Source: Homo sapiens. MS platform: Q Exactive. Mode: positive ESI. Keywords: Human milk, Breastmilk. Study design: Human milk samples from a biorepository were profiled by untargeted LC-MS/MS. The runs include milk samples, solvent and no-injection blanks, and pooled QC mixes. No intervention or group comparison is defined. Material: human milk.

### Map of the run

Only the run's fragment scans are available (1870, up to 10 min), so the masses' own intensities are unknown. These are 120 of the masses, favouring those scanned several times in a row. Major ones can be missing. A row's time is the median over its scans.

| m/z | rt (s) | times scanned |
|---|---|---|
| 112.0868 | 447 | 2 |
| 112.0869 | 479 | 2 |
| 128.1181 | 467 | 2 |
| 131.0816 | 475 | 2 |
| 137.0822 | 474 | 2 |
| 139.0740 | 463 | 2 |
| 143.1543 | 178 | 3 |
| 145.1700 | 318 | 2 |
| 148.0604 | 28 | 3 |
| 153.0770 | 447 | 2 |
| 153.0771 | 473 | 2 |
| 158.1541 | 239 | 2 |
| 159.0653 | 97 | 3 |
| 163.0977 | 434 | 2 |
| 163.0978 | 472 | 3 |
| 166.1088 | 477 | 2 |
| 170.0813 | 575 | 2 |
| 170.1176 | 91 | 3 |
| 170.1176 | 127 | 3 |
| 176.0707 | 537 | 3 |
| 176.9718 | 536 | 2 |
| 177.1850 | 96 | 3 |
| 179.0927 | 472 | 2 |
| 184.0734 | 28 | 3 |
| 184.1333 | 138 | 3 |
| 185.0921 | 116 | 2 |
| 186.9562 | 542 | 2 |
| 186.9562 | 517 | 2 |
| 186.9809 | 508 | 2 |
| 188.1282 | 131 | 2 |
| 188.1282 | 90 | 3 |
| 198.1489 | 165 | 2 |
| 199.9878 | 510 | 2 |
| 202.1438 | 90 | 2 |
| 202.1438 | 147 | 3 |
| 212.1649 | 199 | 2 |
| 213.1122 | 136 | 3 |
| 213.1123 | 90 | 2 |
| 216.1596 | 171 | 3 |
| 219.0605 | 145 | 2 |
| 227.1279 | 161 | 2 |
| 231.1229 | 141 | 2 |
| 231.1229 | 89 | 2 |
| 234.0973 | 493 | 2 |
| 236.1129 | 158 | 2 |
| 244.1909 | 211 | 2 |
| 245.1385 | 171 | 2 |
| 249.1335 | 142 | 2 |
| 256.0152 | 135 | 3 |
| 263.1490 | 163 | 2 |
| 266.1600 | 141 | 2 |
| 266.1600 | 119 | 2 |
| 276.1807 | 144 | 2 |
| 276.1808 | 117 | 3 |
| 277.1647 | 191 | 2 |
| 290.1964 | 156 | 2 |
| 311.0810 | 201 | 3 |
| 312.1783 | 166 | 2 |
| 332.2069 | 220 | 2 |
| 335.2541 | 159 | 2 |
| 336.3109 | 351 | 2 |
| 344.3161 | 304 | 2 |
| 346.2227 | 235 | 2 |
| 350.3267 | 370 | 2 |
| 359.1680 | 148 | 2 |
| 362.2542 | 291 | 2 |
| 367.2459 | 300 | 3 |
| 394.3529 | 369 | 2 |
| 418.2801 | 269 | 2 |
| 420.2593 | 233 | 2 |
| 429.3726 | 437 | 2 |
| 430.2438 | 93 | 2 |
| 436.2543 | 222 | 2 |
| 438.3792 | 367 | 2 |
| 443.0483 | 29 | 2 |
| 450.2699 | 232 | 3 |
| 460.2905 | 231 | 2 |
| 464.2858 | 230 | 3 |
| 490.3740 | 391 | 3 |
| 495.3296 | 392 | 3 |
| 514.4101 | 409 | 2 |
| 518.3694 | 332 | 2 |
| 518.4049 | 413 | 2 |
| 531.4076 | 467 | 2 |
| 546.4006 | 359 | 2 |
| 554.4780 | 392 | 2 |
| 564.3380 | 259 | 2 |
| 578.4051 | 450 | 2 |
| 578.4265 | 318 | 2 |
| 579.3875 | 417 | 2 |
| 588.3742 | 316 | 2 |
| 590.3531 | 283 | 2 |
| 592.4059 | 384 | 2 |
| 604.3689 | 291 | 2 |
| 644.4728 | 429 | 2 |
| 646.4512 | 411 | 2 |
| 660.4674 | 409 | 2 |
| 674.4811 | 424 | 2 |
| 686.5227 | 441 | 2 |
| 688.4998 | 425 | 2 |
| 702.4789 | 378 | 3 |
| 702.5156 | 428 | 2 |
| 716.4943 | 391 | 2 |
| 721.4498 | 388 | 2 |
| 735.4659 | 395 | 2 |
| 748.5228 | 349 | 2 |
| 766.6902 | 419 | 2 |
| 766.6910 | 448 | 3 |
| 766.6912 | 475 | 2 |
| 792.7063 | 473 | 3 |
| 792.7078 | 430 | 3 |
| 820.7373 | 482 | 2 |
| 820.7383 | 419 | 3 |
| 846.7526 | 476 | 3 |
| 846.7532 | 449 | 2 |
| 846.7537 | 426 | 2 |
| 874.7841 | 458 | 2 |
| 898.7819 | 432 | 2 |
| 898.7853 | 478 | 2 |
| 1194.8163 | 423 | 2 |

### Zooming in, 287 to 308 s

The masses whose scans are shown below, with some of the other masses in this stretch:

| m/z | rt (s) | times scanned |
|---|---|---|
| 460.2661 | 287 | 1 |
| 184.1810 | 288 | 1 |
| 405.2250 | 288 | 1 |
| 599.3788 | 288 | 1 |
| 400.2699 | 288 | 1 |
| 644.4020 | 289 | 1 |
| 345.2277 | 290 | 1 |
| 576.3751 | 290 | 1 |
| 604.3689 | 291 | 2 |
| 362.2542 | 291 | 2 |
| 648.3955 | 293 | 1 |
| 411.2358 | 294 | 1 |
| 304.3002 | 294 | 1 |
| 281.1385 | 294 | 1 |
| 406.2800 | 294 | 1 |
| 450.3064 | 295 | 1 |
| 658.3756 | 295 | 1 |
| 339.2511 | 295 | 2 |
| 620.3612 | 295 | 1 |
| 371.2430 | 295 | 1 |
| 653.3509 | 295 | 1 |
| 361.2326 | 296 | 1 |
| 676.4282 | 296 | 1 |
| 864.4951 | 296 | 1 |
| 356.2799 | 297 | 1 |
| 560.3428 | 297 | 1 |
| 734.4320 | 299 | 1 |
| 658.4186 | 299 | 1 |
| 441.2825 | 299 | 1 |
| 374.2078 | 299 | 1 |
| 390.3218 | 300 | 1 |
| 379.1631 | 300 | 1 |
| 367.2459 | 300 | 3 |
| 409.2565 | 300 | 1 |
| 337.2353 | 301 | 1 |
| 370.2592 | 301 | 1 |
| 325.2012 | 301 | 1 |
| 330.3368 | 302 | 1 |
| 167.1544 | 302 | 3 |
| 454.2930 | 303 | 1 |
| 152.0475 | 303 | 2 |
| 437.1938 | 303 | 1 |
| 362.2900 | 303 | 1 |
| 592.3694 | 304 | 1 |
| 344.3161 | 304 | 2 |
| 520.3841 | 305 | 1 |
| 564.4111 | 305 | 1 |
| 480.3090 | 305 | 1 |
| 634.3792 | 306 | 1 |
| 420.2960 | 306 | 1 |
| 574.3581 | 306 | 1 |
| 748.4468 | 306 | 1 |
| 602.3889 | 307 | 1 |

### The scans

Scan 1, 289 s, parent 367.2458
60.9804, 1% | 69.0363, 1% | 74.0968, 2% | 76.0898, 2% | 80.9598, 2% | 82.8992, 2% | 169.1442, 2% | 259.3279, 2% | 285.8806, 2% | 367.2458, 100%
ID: Tentative composition C19H36NaO5+. Another ion of the same compound would help confirm this.

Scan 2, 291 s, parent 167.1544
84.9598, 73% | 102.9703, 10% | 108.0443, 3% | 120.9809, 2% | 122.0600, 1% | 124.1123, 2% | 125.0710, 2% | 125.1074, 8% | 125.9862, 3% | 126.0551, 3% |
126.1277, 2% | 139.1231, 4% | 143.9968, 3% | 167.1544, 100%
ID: Tentative composition C10H19N2+. The call may need more than this one scan.

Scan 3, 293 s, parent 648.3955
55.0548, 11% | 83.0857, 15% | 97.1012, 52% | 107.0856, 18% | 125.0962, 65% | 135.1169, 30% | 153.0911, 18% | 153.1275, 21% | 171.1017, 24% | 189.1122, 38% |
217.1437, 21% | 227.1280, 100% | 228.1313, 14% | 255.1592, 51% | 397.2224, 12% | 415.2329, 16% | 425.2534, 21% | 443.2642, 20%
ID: Tentative composition C32H58NO12+.
Peak formulas, by exact mass:
- 55.0548: C4H7+
- 83.0857: C6H11+
- 97.1012: C7H13+
- 107.0856: C8H11+
- 125.0962: C8H13O+
- 135.1169: C10H15+
- 153.0911: C9H13O2+
- 153.1275: C10H17O+
- 171.1017: C9H15O3+
- 189.1122: C9H17O4+
- 217.1437: C11H21O4+
- 227.1280: C12H19O4+
- 255.1592: C14H23O4+
- 397.2224: C21H33O7+
- 415.2329: C21H35O8+
- 425.2534: C23H37O7+
- 443.2642: C23H39O8+

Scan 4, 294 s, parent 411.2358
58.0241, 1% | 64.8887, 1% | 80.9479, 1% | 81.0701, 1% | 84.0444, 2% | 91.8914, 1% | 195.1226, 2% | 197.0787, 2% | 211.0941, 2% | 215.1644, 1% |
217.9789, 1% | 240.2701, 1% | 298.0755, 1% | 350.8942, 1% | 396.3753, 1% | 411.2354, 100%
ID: Composition C20H36NaO7+; not identified further. Another ion of the same compound would help confirm this.

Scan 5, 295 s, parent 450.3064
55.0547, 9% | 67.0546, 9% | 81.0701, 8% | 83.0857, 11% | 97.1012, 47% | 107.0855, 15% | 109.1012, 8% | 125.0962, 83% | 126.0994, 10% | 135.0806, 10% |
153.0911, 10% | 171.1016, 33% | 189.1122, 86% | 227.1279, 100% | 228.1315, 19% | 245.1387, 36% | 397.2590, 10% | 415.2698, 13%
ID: Tentative composition C22H44NO8+.
Peak formulas, by exact mass:
- 55.0547: C4H7+
- 67.0546: C5H7+
- 81.0701: C6H9+
- 83.0857: C6H11+
- 97.1012: C7H13+
- 107.0855: C8H11+
- 109.1012: C8H13+
- 125.0962: C8H13O+
- 135.0806: C9H11O+
- 153.0911: C9H13O2+
- 171.1016: C9H15O3+
- 189.1122: C9H17O4+
- 227.1279: C12H19O4+
- 245.1387: C12H21O5+
- 397.2590: C22H37O6+ (2 H2O + NH3 lost)
- 415.2698: C22H39O7+ (H2O + NH3 lost)

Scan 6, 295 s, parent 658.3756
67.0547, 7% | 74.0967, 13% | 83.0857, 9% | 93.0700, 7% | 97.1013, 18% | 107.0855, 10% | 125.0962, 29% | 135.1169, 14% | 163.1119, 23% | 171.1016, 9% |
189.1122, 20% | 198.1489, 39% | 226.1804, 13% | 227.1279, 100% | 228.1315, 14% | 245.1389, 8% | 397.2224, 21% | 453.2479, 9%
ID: Low-mass fragments fit 171.1016 C9H15O3+, 163.1119 C11H15O+, 135.1169 C10H15+, 125.0962 C8H13O+, 107.0855 C8H11+, 97.1013 C7H13+, 93.0700 C7H9+, 83.0857 C6H11+, 74.0967 C4H12N+, 67.0547 C5H7+. No formula scored well. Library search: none.

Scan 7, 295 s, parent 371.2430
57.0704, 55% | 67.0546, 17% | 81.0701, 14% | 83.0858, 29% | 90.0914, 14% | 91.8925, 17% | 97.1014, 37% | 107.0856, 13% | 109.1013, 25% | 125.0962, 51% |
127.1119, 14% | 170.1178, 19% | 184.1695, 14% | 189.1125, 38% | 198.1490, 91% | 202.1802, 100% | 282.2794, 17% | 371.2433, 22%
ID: Tentative composition C20H35O6+.
Peak formulas, by exact mass:
- 57.0704: C4H9+
- 67.0546: C5H7+
- 81.0701: C6H9+
- 83.0858: C6H11+
- 97.1014: C7H13+
- 107.0856: C8H11+
- 109.1013: C8H13+
- 125.0962: C8H13O+
- 127.1119: C8H15O+
- 189.1125: C9H17O4+
- 371.2433: precursor

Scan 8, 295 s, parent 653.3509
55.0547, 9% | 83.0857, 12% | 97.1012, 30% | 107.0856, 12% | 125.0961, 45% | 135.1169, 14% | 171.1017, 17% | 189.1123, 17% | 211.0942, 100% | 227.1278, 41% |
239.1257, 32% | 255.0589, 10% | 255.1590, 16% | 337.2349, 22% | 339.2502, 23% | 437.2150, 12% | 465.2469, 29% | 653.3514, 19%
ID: Tentative composition C32H54NaO12+.
Peak formulas, by exact mass:
- 55.0547: C4H7+
- 83.0857: C6H11+
- 97.1012: C7H13+
- 107.0856: C8H11+
- 125.0961: C8H13O+
- 135.1169: C10H15+
- 171.1017: C9H15O3+
- 189.1123: C9H17O4+
- 211.0942: C9H16NaO4+
- 227.1278: C12H19O4+
- 239.1257: C11H20NaO4+
- 255.1590: C14H23O4+
- 337.2349: C18H34NaO4+
- 339.2502: C18H36NaO4+
- 437.2150: C21H34NaO8+
- 465.2469: C23H38NaO8+
- 653.3514: precursor
Structure candidates for C32H54O12 [M+Na]+, most likely first:
- CCOC(=O)CCCCCCCC(=O)OCC(COC(=O)CCCCCCCC(=O)O)OC(=O)CCCCCCCC(=O)O (in silico) 11%
- not listed 89%

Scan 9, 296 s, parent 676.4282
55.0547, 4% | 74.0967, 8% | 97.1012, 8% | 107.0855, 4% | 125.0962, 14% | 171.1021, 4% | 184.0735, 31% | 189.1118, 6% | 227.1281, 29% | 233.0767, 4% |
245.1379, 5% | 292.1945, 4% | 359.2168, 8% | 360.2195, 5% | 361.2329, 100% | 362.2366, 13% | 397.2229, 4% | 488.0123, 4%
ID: Low-mass fragments fit 125.0962 C8H13O+, 97.1012 C7H13+, 74.0967 C4H12N+. No formula scored well. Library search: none.

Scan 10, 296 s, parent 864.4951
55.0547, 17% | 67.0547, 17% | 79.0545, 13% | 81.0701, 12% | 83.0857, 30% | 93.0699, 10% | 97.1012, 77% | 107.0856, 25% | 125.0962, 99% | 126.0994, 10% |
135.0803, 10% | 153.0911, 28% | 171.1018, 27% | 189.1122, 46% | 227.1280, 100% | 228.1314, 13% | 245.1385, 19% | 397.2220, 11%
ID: Tentative composition C42H74NO17+.
Peak formulas, by exact mass:
- 55.0547: C4H7+
- 67.0547: C5H7+
- 79.0545: C6H7+
- 81.0701: C6H9+
- 83.0857: C6H11+
- 93.0699: C7H9+
- 97.1012: C7H13+
- 107.0856: C8H11+
- 125.0962: C8H13O+
- 135.0803: C9H11O+
- 153.0911: C9H13O2+
- 171.1018: C9H15O3+
- 189.1122: C9H17O4+
- 227.1280: C12H19O4+
- 245.1385: C12H21O5+
- 397.2220: C21H33O7+

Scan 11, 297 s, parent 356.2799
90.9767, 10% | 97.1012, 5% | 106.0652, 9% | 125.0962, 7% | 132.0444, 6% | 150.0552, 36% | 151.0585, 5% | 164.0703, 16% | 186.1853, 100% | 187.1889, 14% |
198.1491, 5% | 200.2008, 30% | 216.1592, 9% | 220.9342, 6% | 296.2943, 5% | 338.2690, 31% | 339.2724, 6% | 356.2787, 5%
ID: Likely formula C20H37NO4 ([M+H]+, ion C20H38NO4+).
Peak formulas, by exact mass:
- 97.1012: C7H13+
- 106.0652: C7H8N+
- 125.0962: C8H13O+
- 132.0444: C8H6NO+
- 150.0552: C8H8NO2+
- 164.0703: C9H10NO2+
- 186.1853: C11H24NO+
- 198.1491: C11H20NO2+
- 200.2008: C12H26NO+
- 216.1592: C11H22NO3+
- 338.2690: C20H36NO3+ (H2O lost)
- 356.2787: precursor

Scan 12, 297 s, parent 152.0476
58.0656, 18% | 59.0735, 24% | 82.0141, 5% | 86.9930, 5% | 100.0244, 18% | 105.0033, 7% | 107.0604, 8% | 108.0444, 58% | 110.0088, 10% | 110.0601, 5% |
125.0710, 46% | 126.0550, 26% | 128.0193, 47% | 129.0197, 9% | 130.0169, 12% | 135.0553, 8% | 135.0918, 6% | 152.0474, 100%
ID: Low-mass fragments fit 58.0656 C3H8N+. No formula scored well. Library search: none.

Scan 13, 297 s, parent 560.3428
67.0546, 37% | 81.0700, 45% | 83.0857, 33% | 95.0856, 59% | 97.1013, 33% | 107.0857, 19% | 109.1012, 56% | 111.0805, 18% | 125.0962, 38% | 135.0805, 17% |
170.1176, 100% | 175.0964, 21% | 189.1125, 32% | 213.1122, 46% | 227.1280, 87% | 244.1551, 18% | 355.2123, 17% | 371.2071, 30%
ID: Tentative composition C28H50NO10+.
Peak formulas, by exact mass:
- 67.0546: C5H7+
- 81.0700: C6H9+
- 83.0857: C6H11+
- 95.0856: C7H11+
- 97.1013: C7H13+
- 107.0857: C8H11+
- 109.1012: C8H13+
- 111.0805: C7H11O+
- 125.0962: C8H13O+
- 135.0805: C9H11O+
- 170.1176: C9H16NO2+
- 175.0964: C8H15O4+
- 189.1125: C9H17O4+
- 213.1122: C11H17O4+
- 227.1280: C12H19O4+
- 244.1551: C12H22NO4+
- 355.2123: C19H31O6+
- 371.2071: C19H31O7+

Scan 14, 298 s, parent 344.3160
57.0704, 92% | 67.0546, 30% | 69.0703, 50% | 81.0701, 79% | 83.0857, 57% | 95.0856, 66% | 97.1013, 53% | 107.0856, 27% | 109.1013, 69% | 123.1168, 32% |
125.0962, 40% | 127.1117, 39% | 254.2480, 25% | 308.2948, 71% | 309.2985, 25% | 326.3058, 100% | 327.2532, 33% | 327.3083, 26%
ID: Composition C20H42NO3+; not identified further.
Peak formulas, by exact mass:
- 57.0704: C4H9+
- 67.0546: C5H7+
- 69.0703: C5H9+
- 81.0701: C6H9+
- 83.0857: C6H11+
- 95.0856: C7H11+
- 97.1013: C7H13+
- 107.0856: C8H11+
- 109.1013: C8H13+
- 123.1168: C9H15+
- 125.0962: C8H13O+
- 127.1117: C8H15O+
- 254.2480: C16H32NO+ (C4H10O2 lost)
- 308.2948: C20H38NO+ (2 H2O lost)
- 326.3058: C20H40NO2+ (H2O lost)

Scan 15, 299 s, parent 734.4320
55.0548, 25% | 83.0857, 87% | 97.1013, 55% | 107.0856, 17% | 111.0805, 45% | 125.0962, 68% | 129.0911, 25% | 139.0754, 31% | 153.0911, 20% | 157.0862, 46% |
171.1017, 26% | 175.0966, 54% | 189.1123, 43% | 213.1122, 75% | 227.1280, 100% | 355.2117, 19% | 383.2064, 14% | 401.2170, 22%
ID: Formula candidates: C36H64NO14+, score 0.65. The first would be C36H60O14 as [M+NH4]+. Under C36H64NO14+: fragment formulas: 401.2170 C20H33O8+, 383.2064 C20H31O7+, 355.2117 C19H31O6+, 227.1280 C12H19O4+, 213.1122 C11H17O4+, 189.1123 C9H17O4+, 175.0966 C8H15O4+, 171.1017 C9H15O3+, 157.0862 C8H13O3+, 153.0911 C9H13O2+, 139.0754 C8H11O2+, 129.0911 C7H13O2+, 125.0962 C8H13O+, 111.0805 C7H11O+, 107.0856 C8H11+, 97.1013 C7H13+, 83.0857 C6H11+, 55.0548 C4H7+. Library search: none.

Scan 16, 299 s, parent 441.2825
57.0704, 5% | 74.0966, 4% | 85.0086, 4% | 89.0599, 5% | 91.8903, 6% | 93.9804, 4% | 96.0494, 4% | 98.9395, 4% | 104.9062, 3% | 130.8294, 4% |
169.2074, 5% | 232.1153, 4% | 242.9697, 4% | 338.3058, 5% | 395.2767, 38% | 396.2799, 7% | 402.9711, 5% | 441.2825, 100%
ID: Precursor loses CH2O2 to 395.2767. Low-mass fragments fit 89.0599 C4H9O2+, 74.0966 C4H12N+, 57.0704 C4H9+. No formula scored well. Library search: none.

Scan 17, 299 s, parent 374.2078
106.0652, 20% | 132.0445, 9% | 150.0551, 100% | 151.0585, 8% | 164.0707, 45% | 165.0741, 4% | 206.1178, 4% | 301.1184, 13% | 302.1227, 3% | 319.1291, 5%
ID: Likely formula C20H24N2O4 ([M+NH4]+, ion C20H28N3O4+). Class: Benzene and substituted derivatives.
Peak formulas, by exact mass:
- 106.0652: C7H8N+
- 132.0445: C8H6NO+
- 150.0551: C8H8NO2+
- 164.0707: C9H10NO2+
- 206.1178: C12H16NO2+
- 301.1184: C16H17N2O4+ (C4H11N lost)
Structure candidates for C20H24N2O4 [M+NH4]+, most likely first:
- COC(=O)Nc1ccc(Cc2ccc(NC(=O)OC(C)(C)C)cc2)cc1 (in silico) 10%
- CCCCOC(=O)Nc1ccc(Cc2ccc(NC(=O)OC)cc2)cc1 5%
- not listed 85%

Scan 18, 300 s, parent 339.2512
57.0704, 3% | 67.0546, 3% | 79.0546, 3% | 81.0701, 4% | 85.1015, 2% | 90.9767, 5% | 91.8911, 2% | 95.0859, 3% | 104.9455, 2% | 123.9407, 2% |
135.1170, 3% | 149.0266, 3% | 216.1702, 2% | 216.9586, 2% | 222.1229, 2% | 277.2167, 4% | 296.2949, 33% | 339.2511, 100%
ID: Tentative composition C18H36NaO4+. Another ion of the same compound would help confirm this.

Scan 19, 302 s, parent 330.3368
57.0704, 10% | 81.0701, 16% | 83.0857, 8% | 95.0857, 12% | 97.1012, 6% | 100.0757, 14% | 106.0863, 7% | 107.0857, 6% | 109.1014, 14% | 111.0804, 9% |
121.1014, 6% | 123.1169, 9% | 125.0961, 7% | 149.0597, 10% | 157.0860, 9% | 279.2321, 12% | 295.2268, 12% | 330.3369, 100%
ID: Tentative composition C20H44NO2+.
Peak formulas, by exact mass:
- 57.0704: C4H9+
- 81.0701: C6H9+
- 83.0857: C6H11+
- 95.0857: C7H11+
- 97.1012: C7H13+
- 100.0757: C5H10NO+
- 106.0863: C4H12NO2+
- 107.0857: C8H11+
- 109.1014: C8H13+
- 111.0804: C7H11O+
- 121.1014: C9H13+
- 123.1169: C9H15+
- 125.0961: C8H13O+
- 330.3369: precursor

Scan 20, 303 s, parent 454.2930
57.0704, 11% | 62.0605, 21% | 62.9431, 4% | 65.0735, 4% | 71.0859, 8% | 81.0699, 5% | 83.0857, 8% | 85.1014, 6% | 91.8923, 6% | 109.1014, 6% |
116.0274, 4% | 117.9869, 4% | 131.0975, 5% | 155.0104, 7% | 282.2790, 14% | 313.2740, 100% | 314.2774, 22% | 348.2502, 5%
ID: Fragments are those of a lysophosphatidylethanolamine. Mass fits LPE 16:0, C21H44NO7P, as [M+H]+.
Peak formulas, by exact mass:
- 57.0704: C4H9+
- 62.0605: C2H8NO+
- 71.0859: C5H11+
- 81.0699: C6H9+
- 83.0857: C6H11+
- 85.1014: C6H13+
- 109.1014: C8H13+
- 155.0104: C3H8O5P+
- 282.2790: C18H36NO+
- 313.2740: C19H37O3+

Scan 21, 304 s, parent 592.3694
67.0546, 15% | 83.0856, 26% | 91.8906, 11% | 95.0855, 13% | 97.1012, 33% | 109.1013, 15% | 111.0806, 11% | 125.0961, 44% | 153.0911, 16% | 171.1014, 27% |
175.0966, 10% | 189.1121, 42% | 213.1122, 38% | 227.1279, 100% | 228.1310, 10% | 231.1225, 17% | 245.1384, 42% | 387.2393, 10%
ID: Likely formula C29H50O11 ([M+NH4]+, ion C29H54NO11+).
Peak formulas, by exact mass:
- 67.0546: C5H7+
- 83.0856: C6H11+
- 95.0855: C7H11+
- 97.1012: C7H13+
- 109.1013: C8H13+
- 111.0806: C7H11O+
- 125.0961: C8H13O+
- 153.0911: C9H13O2+
- 171.1014: C9H15O3+
- 175.0966: C8H15O4+
- 189.1121: C9H17O4+
- 213.1122: C11H17O4+
- 227.1279: C12H19O4+
- 231.1225: C11H19O5+
- 245.1384: C12H21O5+
- 387.2393: C20H35O7+

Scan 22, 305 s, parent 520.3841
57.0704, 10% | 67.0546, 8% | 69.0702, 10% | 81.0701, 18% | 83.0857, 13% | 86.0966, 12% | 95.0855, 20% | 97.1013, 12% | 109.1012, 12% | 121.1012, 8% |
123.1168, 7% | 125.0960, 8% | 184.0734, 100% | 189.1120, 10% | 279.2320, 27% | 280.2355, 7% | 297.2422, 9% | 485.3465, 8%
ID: Low-mass fragments fit 125.0960 C8H13O+, 123.1168 C9H15+, 121.1012 C9H13+, 109.1012 C8H13+, 97.1013 C7H13+, 95.0855 C7H11+, 86.0966 C5H12N+, 83.0857 C6H11+, 81.0701 C6H9+, 69.0702 C5H9+, 67.0546 C5H7+, 57.0704 C4H9+. No formula scored well. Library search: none.

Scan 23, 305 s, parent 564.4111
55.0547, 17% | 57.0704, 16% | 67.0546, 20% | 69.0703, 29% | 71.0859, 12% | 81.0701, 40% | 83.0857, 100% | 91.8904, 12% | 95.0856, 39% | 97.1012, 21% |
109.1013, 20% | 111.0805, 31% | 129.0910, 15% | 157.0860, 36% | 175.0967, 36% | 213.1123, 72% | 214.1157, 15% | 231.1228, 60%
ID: Formula candidates: C29H58NO9+, score 0.80. Under C29H58NO9+: assigned ions: 231.1228 C11H19O5+, 213.1123 C11H17O4+, 175.0967 C8H15O4+, 157.0860 C8H13O3+, 129.0910 C7H13O2+, 111.0805 C7H11O+, 109.1013 C8H13+, 97.1012 C7H13+, 95.0856 C7H11+, 83.0857 C6H11+, 81.0701 C6H9+, 71.0859 C5H11+, 69.0703 C5H9+, 67.0546 C5H7+, 57.0704 C4H9+, 55.0547 C4H7+. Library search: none.

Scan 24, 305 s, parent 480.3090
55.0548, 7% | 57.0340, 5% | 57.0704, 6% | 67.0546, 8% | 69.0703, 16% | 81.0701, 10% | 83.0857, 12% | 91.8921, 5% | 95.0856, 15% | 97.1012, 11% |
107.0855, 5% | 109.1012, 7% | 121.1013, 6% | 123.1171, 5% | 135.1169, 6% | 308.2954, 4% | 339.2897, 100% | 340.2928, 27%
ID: [M+H]+ of LPE 18:1, C23H46NO7P (rule-based lipid annotation).
Peak formulas, by exact mass:
- 55.0548: C4H7+
- 57.0340: C3H5O+
- 57.0704: C4H9+
- 67.0546: C5H7+
- 69.0703: C5H9+
- 81.0701: C6H9+
- 83.0857: C6H11+
- 95.0856: C7H11+
- 97.1012: C7H13+
- 107.0855: C8H11+
- 109.1012: C8H13+
- 121.1013: C9H13+
- 123.1171: C9H15+
- 135.1169: C10H15+
- 308.2954: C20H38NO+
- 339.2897: C21H39O3+

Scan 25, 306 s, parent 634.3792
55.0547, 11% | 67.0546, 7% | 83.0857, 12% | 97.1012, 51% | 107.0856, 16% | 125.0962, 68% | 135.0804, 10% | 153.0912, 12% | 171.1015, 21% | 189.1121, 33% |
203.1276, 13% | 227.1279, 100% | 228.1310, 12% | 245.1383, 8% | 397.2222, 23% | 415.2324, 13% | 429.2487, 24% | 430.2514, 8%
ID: Likely formula C31H52O12 ([M+NH4]+, ion C31H56NO12+).
Peak formulas, by exact mass:
- 55.0547: C4H7+
- 67.0546: C5H7+
- 83.0857: C6H11+
- 97.1012: C7H13+
- 107.0856: C8H11+
- 125.0962: C8H13O+
- 135.0804: C9H11O+
- 153.0912: C9H13O2+
- 171.1015: C9H15O3+
- 189.1121: C9H17O4+
- 203.1276: C10H19O4+
- 227.1279: C12H19O4+
- 245.1383: C12H21O5+
- 397.2222: C21H33O7+
- 415.2324: C21H35O8+
- 429.2487: C22H37O8+

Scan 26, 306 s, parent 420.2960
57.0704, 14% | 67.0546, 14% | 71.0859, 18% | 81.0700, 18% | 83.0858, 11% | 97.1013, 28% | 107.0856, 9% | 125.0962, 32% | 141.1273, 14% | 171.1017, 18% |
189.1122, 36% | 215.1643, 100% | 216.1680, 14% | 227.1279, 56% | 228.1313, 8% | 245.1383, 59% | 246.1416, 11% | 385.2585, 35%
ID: Tentative composition C21H42NO7+.
Peak formulas, by exact mass:
- 57.0704: C4H9+
- 67.0546: C5H7+
- 71.0859: C5H11+
- 81.0700: C6H9+
- 83.0858: C6H11+
- 97.1013: C7H13+
- 107.0856: C8H11+
- 125.0962: C8H13O+
- 141.1273: C9H17O+
- 171.1017: C9H15O3+
- 189.1122: C9H17O4+
- 215.1643: C12H23O3+
- 227.1279: C12H19O4+
- 245.1383: C12H21O5+
- 385.2585: C21H37O6+ (H2O + NH3 lost)

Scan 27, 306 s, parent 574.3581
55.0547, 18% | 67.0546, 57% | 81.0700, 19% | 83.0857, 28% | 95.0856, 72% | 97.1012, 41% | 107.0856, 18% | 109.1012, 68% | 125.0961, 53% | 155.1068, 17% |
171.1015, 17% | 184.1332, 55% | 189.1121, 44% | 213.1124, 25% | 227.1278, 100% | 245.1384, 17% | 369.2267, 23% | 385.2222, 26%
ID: Composition C29H52NO10+; not identified further. Another ion of the same compound would help confirm this.
Peak formulas, by exact mass:
- 55.0547: C4H7+
- 67.0546: C5H7+
- 81.0700: C6H9+
- 83.0857: C6H11+
- 95.0856: C7H11+
- 97.1012: C7H13+
- 107.0856: C8H11+
- 109.1012: C8H13+
- 125.0961: C8H13O+
- 155.1068: C9H15O2+
- 171.1015: C9H15O3+
- 184.1332: C10H18NO2+
- 189.1121: C9H17O4+
- 213.1124: C11H17O4+
- 227.1278: C12H19O4+
- 245.1384: C12H21O5+
- 369.2267: C20H33O6+
- 385.2222: C20H33O7+

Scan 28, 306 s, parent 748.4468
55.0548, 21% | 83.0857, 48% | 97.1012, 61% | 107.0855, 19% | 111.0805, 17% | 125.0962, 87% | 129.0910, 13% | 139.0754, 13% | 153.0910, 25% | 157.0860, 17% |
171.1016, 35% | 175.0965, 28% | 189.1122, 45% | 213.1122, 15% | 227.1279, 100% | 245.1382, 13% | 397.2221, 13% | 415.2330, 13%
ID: Low-mass fragments fit 171.1016 C9H15O3+, 157.0860 C8H13O3+, 129.0910 C7H13O2+, 125.0962 C8H13O+, 111.0805 C7H11O+, 107.0855 C8H11+, 97.1012 C7H13+, 83.0857 C6H11+, 55.0548 C4H7+. Formula candidates: C37H66NO14+, score 0.28. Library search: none.

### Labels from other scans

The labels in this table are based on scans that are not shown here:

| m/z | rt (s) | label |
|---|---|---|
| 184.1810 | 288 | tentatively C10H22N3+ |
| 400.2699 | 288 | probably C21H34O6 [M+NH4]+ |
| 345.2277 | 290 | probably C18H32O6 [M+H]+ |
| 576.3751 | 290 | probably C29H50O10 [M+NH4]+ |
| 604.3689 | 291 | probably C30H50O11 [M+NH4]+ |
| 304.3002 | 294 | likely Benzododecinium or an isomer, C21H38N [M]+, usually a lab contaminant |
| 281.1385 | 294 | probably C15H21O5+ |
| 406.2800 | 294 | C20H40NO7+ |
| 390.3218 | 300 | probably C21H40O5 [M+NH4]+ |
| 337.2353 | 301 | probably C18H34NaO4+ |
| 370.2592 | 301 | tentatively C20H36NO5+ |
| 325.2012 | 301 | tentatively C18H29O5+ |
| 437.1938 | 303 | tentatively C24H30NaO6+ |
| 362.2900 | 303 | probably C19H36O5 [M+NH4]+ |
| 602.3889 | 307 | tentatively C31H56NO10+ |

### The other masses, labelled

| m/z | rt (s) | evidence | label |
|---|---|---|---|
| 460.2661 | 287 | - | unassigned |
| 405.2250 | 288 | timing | probably [M+Na]+ of the molecule that gives 400.2699 (C21H34O6) |
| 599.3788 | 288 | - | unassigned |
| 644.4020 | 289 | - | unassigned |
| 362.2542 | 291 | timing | probably [M+NH4]+ of the molecule that gives 345.2277 (C18H32O6) |
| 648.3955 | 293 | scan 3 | tentatively C32H58NO12+ |
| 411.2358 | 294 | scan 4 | probably C20H36NaO7+ |
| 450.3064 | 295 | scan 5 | tentatively C22H44NO8+ |
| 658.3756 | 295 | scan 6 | unassigned |
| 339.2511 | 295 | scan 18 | tentatively C18H36NaO4+ |
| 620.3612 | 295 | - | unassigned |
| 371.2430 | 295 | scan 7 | tentatively C20H35O6+ |
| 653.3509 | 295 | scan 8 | tentatively C32H54NaO12+ |
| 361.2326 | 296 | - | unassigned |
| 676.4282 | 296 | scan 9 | unassigned |
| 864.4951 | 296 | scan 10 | tentatively C42H74NO17+ |
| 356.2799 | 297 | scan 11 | probably C20H37NO4 [M+H]+ |
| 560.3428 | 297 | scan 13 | tentatively C28H50NO10+ |
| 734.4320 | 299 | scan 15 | unassigned |
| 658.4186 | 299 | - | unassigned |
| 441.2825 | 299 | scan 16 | unassigned |
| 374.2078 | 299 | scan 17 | probably C20H24N2O4 [M+NH4]+ |
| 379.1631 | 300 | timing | probably [M+Na]+ of the molecule that gives 374.2078 (C20H24N2O4) |
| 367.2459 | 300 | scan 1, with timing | probably [M+Na]+ of the molecule that gives 362.2900 (C19H36O5) |
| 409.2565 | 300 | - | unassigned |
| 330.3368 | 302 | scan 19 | tentatively C20H44NO2+ |
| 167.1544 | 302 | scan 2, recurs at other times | tentatively C10H19N2+ (perhaps background, or a peak's tail) |
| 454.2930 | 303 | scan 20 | LPE 16:0, C21H44NO7P [M+H]+ |
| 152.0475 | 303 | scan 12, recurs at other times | unassigned (perhaps background, or a peak's tail) |
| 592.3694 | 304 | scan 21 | probably C29H50O11 [M+NH4]+ |
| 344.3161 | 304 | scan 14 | C20H42NO3+ |
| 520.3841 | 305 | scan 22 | unassigned |
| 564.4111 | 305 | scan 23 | unassigned |
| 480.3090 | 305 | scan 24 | LPE 18:1, C23H46NO7P [M+H]+ |
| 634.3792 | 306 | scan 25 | probably C31H52O12 [M+NH4]+ |
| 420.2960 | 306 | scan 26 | tentatively C21H42NO7+ |
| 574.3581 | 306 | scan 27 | probably C29H52NO10+ |
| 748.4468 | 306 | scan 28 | unassigned |

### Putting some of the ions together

- At 288 s, 2 masses probably come from one molecule, C21H34O6: 400.2699 [M+NH4]+ and 405.2250 [M+Na]+.
- At 290 s, 2 masses probably come from one molecule, C18H32O6: 345.2277 [M+H]+ and 362.2542 [M+NH4]+.
- At 299 s, 2 masses probably come from one molecule, C20H24N2O4: 374.2078 [M+NH4]+ and 379.1631 [M+Na]+.
- At 303 s, 2 masses probably come from one molecule, C19H36O5: 362.2900 [M+NH4]+ and 367.2459 [M+Na]+.